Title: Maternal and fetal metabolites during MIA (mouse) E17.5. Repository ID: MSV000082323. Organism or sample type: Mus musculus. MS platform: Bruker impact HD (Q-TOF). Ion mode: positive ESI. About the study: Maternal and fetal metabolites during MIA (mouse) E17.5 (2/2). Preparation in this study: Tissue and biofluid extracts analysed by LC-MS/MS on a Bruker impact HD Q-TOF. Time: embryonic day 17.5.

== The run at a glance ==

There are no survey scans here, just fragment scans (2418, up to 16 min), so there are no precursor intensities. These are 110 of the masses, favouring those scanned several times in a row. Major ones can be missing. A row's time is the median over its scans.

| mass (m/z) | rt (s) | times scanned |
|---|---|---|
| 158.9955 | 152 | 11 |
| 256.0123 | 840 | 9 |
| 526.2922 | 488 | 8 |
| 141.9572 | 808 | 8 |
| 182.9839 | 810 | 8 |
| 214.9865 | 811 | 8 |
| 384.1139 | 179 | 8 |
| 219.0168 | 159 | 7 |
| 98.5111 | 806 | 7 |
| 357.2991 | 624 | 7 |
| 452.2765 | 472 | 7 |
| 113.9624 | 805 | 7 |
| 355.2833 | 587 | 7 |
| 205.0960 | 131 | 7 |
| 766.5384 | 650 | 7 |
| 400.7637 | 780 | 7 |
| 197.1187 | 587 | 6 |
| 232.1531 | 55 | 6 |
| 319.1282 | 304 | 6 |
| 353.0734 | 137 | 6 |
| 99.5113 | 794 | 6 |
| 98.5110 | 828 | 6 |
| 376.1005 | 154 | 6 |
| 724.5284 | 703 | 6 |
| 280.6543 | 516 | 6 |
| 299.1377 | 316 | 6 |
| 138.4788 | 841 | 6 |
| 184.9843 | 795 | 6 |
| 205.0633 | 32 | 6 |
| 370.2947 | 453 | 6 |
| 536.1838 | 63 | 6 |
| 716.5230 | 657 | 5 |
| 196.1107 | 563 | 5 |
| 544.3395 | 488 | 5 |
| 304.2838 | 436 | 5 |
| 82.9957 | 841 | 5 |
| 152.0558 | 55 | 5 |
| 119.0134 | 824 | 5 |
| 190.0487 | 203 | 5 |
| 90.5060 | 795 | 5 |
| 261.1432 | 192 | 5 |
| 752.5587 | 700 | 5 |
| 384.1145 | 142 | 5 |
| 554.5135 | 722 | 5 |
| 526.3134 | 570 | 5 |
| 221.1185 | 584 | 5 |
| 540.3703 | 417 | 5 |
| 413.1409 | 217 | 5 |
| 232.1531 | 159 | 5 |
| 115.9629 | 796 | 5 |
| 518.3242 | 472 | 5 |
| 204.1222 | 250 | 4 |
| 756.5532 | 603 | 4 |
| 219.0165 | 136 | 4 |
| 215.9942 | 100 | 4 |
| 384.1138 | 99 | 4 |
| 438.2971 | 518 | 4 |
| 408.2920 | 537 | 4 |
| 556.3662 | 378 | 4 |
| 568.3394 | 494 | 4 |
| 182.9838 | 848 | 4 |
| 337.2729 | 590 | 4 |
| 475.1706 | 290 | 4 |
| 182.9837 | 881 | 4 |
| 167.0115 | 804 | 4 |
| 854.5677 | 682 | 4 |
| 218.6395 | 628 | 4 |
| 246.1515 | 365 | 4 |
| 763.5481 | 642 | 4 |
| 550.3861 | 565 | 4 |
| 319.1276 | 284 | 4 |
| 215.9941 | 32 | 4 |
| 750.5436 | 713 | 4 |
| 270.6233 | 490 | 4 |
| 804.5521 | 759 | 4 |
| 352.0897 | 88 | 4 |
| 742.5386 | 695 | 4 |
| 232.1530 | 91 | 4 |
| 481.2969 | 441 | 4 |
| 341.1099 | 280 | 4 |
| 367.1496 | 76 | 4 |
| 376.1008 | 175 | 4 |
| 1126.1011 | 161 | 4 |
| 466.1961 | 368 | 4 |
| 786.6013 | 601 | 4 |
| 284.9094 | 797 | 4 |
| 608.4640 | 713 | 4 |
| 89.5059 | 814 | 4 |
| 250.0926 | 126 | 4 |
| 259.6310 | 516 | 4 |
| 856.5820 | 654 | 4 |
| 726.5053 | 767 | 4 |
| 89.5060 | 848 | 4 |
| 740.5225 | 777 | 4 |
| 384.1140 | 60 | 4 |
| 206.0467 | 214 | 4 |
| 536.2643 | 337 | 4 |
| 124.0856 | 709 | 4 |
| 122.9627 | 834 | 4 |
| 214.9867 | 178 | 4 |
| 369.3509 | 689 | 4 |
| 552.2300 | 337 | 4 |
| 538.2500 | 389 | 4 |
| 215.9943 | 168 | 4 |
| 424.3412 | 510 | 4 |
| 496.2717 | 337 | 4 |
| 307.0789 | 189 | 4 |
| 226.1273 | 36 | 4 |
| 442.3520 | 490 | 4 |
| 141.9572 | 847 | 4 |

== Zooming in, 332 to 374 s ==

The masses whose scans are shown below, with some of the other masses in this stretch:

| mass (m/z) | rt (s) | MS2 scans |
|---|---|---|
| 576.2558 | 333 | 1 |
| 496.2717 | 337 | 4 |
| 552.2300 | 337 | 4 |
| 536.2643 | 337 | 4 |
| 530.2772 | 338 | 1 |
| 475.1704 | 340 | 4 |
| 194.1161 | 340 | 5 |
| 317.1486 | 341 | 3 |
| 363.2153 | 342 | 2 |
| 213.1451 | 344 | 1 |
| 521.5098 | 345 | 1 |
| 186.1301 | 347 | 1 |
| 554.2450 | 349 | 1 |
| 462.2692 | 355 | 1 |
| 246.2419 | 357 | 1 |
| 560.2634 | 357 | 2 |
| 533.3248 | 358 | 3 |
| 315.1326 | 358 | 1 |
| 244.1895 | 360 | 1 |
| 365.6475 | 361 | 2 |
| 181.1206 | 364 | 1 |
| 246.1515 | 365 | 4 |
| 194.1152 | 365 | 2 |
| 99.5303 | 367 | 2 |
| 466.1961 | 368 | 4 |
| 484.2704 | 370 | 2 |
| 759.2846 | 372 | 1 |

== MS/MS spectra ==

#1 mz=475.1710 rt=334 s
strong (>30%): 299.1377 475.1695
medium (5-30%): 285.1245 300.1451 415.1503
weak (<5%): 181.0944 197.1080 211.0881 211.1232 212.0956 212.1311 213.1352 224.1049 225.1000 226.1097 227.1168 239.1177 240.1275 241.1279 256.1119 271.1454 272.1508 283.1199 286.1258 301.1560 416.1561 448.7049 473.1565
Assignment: Precursor loses C2H4O2 to 415.1503, C6H8O6 to 299.1377.

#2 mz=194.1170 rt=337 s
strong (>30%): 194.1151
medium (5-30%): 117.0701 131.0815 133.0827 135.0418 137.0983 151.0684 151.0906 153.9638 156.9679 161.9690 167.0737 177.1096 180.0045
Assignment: Ion formula probably C11H16NO2+. This scan alone may not settle the call.

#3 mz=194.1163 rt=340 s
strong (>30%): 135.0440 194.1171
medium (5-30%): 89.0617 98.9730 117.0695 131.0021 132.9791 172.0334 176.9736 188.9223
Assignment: Ion formula probably C11H16NO2+. This scan alone may not settle the call.

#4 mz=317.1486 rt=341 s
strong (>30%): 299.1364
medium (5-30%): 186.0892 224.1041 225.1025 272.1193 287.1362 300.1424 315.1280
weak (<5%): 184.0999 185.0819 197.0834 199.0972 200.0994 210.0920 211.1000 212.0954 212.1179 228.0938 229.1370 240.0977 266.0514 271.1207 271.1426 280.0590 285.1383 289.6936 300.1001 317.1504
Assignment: Likely formula C17H20N2O4 ([M+H]+, ion C17H21N2O4+).
Peak assignments: m/z 317.1504 precursor | m/z 299.1364 C17H19N2O3+ (H2O lost) | m/z 287.1362 C16H19N2O3+ (CH2O lost) | m/z 186.0892 C12H12NO+ (C5H9NO3 lost)

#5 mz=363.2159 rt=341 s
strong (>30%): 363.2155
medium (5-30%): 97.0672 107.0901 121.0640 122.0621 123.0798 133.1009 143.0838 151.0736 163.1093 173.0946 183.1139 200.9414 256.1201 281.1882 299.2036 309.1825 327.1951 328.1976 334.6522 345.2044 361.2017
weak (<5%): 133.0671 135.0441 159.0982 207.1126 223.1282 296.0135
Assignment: Likely formula C21H30O5 ([M+H]+, ion C21H31O5+).

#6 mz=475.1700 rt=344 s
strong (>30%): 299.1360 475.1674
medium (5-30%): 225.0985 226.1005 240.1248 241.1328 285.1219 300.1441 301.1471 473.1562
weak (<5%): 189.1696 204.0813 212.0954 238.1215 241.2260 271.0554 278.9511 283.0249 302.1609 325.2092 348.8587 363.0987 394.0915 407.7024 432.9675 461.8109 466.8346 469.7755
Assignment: Precursor loses C6H8O6 to 299.1360.

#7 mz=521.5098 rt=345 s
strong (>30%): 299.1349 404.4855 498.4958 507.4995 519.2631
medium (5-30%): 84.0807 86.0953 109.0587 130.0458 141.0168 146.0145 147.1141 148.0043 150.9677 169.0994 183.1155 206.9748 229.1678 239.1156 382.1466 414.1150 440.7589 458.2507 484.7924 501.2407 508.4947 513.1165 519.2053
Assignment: Low-mass fragments fit 169.0994 C13H13+, 86.0953 C5H12N+, 84.0807 C5H10N+. Commonly read as 86.0953 (leucine or isoleucine immonium), 84.0807 (lysine or pipecolate immonium), though other structures fit.

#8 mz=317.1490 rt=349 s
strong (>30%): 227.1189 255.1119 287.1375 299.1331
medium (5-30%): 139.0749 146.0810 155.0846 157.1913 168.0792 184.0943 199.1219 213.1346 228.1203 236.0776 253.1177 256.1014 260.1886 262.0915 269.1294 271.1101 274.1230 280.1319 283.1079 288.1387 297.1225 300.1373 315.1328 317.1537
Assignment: Ion formula probably C17H21N2O4+.

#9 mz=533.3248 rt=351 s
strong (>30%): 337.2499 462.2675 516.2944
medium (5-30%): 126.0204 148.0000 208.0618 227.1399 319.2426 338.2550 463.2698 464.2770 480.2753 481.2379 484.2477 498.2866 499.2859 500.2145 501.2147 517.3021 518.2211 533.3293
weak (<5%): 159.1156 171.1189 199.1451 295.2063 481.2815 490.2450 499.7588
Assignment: Ion formula C26H49N2O7S+; adduct and structure open.

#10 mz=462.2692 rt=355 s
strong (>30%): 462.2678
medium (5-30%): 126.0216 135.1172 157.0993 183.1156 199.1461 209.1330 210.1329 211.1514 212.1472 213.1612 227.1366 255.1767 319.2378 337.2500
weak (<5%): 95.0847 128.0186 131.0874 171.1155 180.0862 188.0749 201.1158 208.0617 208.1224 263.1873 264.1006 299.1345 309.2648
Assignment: Ion formula probably C26H40NO4S+. This scan alone may not settle the call.
Peak assignments: m/z 462.2678 precursor | m/z 337.2500 C24H33O+ (C2H7NO3S lost) | m/z 263.1873 C16H25NO2+• | m/z 255.1767 C15H27OS+ | m/z 213.1612 C16H21+ | m/z 211.1514 C13H23S+ | m/z 208.1224 C16H16+• | m/z 208.0617 C7H14NO4S+ | m/z 199.1461 C15H19+ | m/z 183.1156 C14H15+ | m/z 171.1155 C13H15+ | m/z 157.0993 C12H13+ | m/z 131.0874 C7H15S+ | m/z 126.0216 C2H8NO3S+ | m/z 95.0847 C7H11+

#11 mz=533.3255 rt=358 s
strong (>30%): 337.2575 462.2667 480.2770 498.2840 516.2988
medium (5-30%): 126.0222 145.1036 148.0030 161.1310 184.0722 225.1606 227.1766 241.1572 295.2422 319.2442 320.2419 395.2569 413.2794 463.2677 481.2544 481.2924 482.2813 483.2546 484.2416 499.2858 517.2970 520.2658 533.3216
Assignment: Likely Taurocholic acid, CC(CCC(=O)NCCS(=O)(=O)O)C1CCC2C3C(O)CC4CC(O)CCC4(C)C3CC(O)C12C or a close isomer (C26H45NO7S, [M+NH4]+). Likely class: Steroids and steroid derivatives.
Ranked candidates for C26H45NO7S [M+NH4]+: Taurocholic acid, CC(CCC(=O)NCCS(=O)(=O)O)C1CCC2C3C(O)CC4CC(O)CCC4(C)C3CC(O)C12C, p=0.30 | CC(CCC(=O)NCCS(=O)(=O)O)C1CCC2C3(O)CCC4CC(O)CCC4(C)C3CC(O)C12C, p=0.09 | CC(CCC(=O)NCCS(=O)(=O)O)C1CCC2C3C(O)CC4CC(O)CCC4(C)C3(O)CCC12C, p=0.05 | CC1CC(O)CC2CC(O)C3C(CC(O)C4(C)C(C(C)CCC(=O)NCCS(=O)(=O)O)CCC34)C12, p=0.05 | CC(CCC(=O)NCCS(=O)(=O)O)C1C(O)CC2C3C(O)CC4CC(O)CCC4(C)C3CCC21C, p=0.04 | something else, p=0.47
Peak assignments: m/z 533.3216 precursor | m/z 516.2988 C26H46NO7S+ (NH3 lost) | m/z 498.2840 C26H44NO6S+ (H2O + NH3 lost) | m/z 481.2924 C22H45N2O7S+ (C4H4 lost) | m/z 480.2770 C26H42NO5S+ (2 H2O + NH3 lost) | m/z 462.2667 C26H40NO4S+ | m/z 337.2575 C17H37O6+ (C9H12N2OS lost) | m/z 320.2419 C16H34NO5+ | m/z 295.2422 C19H35S+ | m/z 241.1572 C17H21O+ | m/z 161.1310 C12H17+ | m/z 145.1036 C8H17S+

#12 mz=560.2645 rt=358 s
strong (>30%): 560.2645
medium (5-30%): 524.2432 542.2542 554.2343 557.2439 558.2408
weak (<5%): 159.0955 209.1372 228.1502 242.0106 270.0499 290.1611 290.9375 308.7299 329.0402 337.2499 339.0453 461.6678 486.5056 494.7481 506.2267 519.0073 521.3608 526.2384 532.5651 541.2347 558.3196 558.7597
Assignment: Comes out with scan 11, and together they fit one molecule, C26H45NO7S, as [M+NH4]+ there and [M+2Na-H]+ here. From this scan alone: Precursor loses H2O to 542.2542, 2 H2O to 524.2432.

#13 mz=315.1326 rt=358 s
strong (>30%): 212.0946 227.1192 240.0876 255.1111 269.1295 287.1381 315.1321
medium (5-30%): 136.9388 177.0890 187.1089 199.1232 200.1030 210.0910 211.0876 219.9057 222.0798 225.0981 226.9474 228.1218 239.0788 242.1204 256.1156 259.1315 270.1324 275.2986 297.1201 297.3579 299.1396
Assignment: Ion formula C17H19N2O4+; adduct and structure open.

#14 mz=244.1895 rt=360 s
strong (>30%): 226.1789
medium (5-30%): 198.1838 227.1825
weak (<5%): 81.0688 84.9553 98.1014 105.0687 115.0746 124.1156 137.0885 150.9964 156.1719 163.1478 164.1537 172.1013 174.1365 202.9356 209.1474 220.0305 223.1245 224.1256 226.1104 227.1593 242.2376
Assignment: Likely formula C13H25NO3 ([M+H]+, ion C13H26NO3+). This scan alone may not settle the call.
Peak assignments: m/z 226.1789 C13H24NO2+ (H2O lost) | m/z 198.1838 C12H24NO+ (CH2O2 lost) | m/z 163.1478 C12H19+

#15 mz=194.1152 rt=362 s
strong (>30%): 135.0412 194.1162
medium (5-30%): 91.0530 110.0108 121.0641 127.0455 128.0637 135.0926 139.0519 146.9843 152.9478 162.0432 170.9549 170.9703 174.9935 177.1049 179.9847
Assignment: Precursor loses C3H9N to 135.0412. Low-mass fragments fit 91.0530 C7H7+. Commonly read as 91.0530 (benzyl or tropylium), though other structures fit.

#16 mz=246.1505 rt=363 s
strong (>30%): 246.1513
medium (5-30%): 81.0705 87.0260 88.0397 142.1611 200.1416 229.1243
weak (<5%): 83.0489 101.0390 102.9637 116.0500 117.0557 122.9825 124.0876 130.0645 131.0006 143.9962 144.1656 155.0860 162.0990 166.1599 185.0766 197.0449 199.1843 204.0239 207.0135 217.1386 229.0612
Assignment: Ion formula probably C12H24NO2S+. This scan alone may not settle the call.

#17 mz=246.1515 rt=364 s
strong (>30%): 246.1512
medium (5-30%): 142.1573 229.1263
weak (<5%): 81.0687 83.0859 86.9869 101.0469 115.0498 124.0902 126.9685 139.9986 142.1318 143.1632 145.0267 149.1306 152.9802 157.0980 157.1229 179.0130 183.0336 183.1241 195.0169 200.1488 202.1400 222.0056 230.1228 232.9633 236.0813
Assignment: Ion formula C12H24NO2S+; adduct and structure open. This scan alone may not settle the call.

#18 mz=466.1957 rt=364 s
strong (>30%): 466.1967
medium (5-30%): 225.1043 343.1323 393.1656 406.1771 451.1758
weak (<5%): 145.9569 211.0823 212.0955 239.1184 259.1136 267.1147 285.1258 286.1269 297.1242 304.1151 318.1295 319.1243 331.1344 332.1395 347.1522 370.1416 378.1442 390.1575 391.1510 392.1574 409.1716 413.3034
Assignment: Ion formula probably C25H28N3O6+.

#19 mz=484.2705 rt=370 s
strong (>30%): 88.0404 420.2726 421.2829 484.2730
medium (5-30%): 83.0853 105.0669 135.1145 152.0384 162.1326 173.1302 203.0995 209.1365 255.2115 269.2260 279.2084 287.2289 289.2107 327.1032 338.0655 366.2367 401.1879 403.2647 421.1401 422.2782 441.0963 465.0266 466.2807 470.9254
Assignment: Low-mass fragments fit 83.0853 C6H11+.

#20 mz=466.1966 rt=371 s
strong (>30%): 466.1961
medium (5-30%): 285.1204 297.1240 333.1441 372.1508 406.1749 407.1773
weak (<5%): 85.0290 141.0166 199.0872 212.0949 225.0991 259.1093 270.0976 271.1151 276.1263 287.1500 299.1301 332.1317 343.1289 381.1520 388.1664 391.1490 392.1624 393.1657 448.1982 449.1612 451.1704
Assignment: Likely formula C25H27N3O6 ([M+H]+, ion C25H28N3O6+).
Ranked candidates for C25H27N3O6 [M+H]+: Uroerythrin, C=CC1=C(C)C(=O)N=C1C=c1[nH]c(=Cc2[nH]c(O)c(C)c2CCC(=O)O)c(CCC(=O)O)c1C, p=0.22 | C=CC1=C(C)C(=O)NC1=Cc1[nH]c(C=C2NC(=O)C(C)=C2CCC(=O)O)c(CCC(=O)O)c1C, p=0.08 | C=CC1=C(C)C(C=c2[nH]c(=Cc3[nH]c(O)c(C)c3CCC(=O)O)c(CCC(=O)O)c2C)=NC1=O, p=0.05 | something else, p=0.65
Peak assignments: m/z 466.1961 precursor | m/z 451.1704 C24H25N3O6+• | m/z 406.1749 C23H24N3O4+ (C2H4O2 lost) | m/z 391.1490 C22H21N3O4+• | m/z 333.1441 C17H21N2O5+ (C8H7NO lost) | m/z 299.1301 C21H17NO+• | m/z 287.1500 C17H21NO3+• | m/z 285.1204 C16H17N2O3+ (C9H11NO3 lost) | m/z 271.1151 C13H19O6+ (C12H9N3 lost) | m/z 270.0976 C15H14N2O3+• | m/z 259.1093 C19H15O+ | m/z 225.0991 C11H15NO4+• | m/z 141.0166 C6H5O4+

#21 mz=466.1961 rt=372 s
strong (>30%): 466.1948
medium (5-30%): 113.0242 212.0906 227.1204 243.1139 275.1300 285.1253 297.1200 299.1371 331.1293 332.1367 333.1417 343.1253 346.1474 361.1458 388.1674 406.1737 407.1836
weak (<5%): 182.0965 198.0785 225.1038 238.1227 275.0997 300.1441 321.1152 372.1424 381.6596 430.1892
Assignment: Ion formula probably C25H28N3O6+.
Ranked candidates for C25H27N3O6 [M+H]+: Uroerythrin, C=CC1=C(C)C(=O)N=C1C=c1[nH]c(=Cc2[nH]c(O)c(C)c2CCC(=O)O)c(CCC(=O)O)c1C, p=0.20 | C=CC1=C(C)C(=O)NC1=Cc1[nH]c(C=C2NC(=O)C(C)=C2CCC(=O)O)c(CCC(=O)O)c1C, p=0.18 | C=CC1=C(C)C(=Cc2[nH]c(C=C3NC(=O)C(C)=C3CCC(=O)O)c(CCC(=O)O)c2C)NC1=O, p=0.09 | C=CC1=C(C)C(C=c2[nH]c(=Cc3[nH]c(O)c(C)c3CCC(=O)O)c(CCC(=O)O)c2C)=NC1=O, p=0.05 | C=Cc1c(C=c2[nH]c(=CC3=NC(=O)C(C)=C3CCC(=O)O)c(CCC(=O)O)c2C)[nH]c(O)c1C, p=0.04 | something else, p=0.44
Peak assignments: m/z 466.1948 precursor | m/z 406.1737 C23H24N3O4+ (C2H4O2 lost) | m/z 372.1424 C20H22NO6+ (C5H6N2 lost) | m/z 343.1253 C18H19N2O5+ (C7H9NO lost) | m/z 332.1367 C20H18N3O2+ (C5H10O4 lost) | m/z 300.1441 C14H22NO6+ (C11H6N2 lost) | m/z 299.1371 C17H19N2O3+ (C8H9NO3 lost) | m/z 297.1200 C17H17N2O3+ (C8H11NO3 lost) | m/z 285.1253 C21H17O+ (C4H11N3O5 lost) | m/z 275.1300 C19H17NO+• | m/z 275.0997 C14H15N2O4+ (C11H13NO2 lost) | m/z 243.1139 C19H15+ | m/z 238.1227 C16H16NO+ | m/z 212.0906 C10H14NO4+ | m/z 198.0785 C12H10N2O+•

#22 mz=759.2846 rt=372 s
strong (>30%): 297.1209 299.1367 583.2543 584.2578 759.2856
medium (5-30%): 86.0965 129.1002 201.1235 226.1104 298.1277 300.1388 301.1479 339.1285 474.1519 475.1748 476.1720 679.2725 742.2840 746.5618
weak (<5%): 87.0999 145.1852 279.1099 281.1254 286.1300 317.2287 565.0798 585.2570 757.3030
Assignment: Low-mass fragments fit 86.0965 C5H12N+. Tentative formulas, best first: C42H44N2NaO10+, score 0.29.

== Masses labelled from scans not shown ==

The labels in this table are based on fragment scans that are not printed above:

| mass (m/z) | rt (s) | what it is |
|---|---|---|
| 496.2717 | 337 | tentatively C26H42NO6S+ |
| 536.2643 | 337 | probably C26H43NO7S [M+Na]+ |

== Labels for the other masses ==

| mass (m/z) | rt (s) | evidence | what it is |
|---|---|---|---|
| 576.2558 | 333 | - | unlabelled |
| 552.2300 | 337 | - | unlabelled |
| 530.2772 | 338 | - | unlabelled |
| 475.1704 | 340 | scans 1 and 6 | unlabelled |
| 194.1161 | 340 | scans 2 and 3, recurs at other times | tentatively C11H16NO2+ (perhaps background, or a peak's tail) |
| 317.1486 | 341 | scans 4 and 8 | probably C17H20N2O4 [M+H]+ |
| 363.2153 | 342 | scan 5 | probably C21H30O5 [M+H]+ |
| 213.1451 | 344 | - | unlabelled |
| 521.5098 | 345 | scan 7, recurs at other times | unlabelled (perhaps background, or a peak's tail) |
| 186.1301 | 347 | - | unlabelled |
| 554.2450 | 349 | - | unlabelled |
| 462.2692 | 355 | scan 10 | tentatively C26H40NO4S+ |
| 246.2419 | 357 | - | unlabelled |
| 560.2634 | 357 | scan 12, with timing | probably [M+2Na-H]+ of the molecule that gives 533.3248 (likely Taurocholic acid or an isomer) |
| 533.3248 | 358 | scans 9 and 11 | likely Taurocholic acid or an isomer, C26H45NO7S [M+NH4]+ |
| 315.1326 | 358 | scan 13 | probably C17H19N2O4+ |
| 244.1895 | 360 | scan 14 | probably C13H25NO3 [M+H]+ |
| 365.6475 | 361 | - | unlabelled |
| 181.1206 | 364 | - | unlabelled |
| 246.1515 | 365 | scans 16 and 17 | tentatively C12H24NO2S+ |
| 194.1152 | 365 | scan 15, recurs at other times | unlabelled (perhaps background, or a peak's tail) |
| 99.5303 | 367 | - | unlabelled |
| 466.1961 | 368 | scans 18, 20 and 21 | probably C25H27N3O6 [M+H]+ |
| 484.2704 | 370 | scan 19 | unlabelled |
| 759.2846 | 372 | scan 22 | unlabelled |

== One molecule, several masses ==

- At 358 s, 2 masses probably come from one molecule, likely Taurocholic acid or an isomer (C26H45NO7S): 533.3248 [M+NH4]+ and 560.2634 [M+2Na-H]+.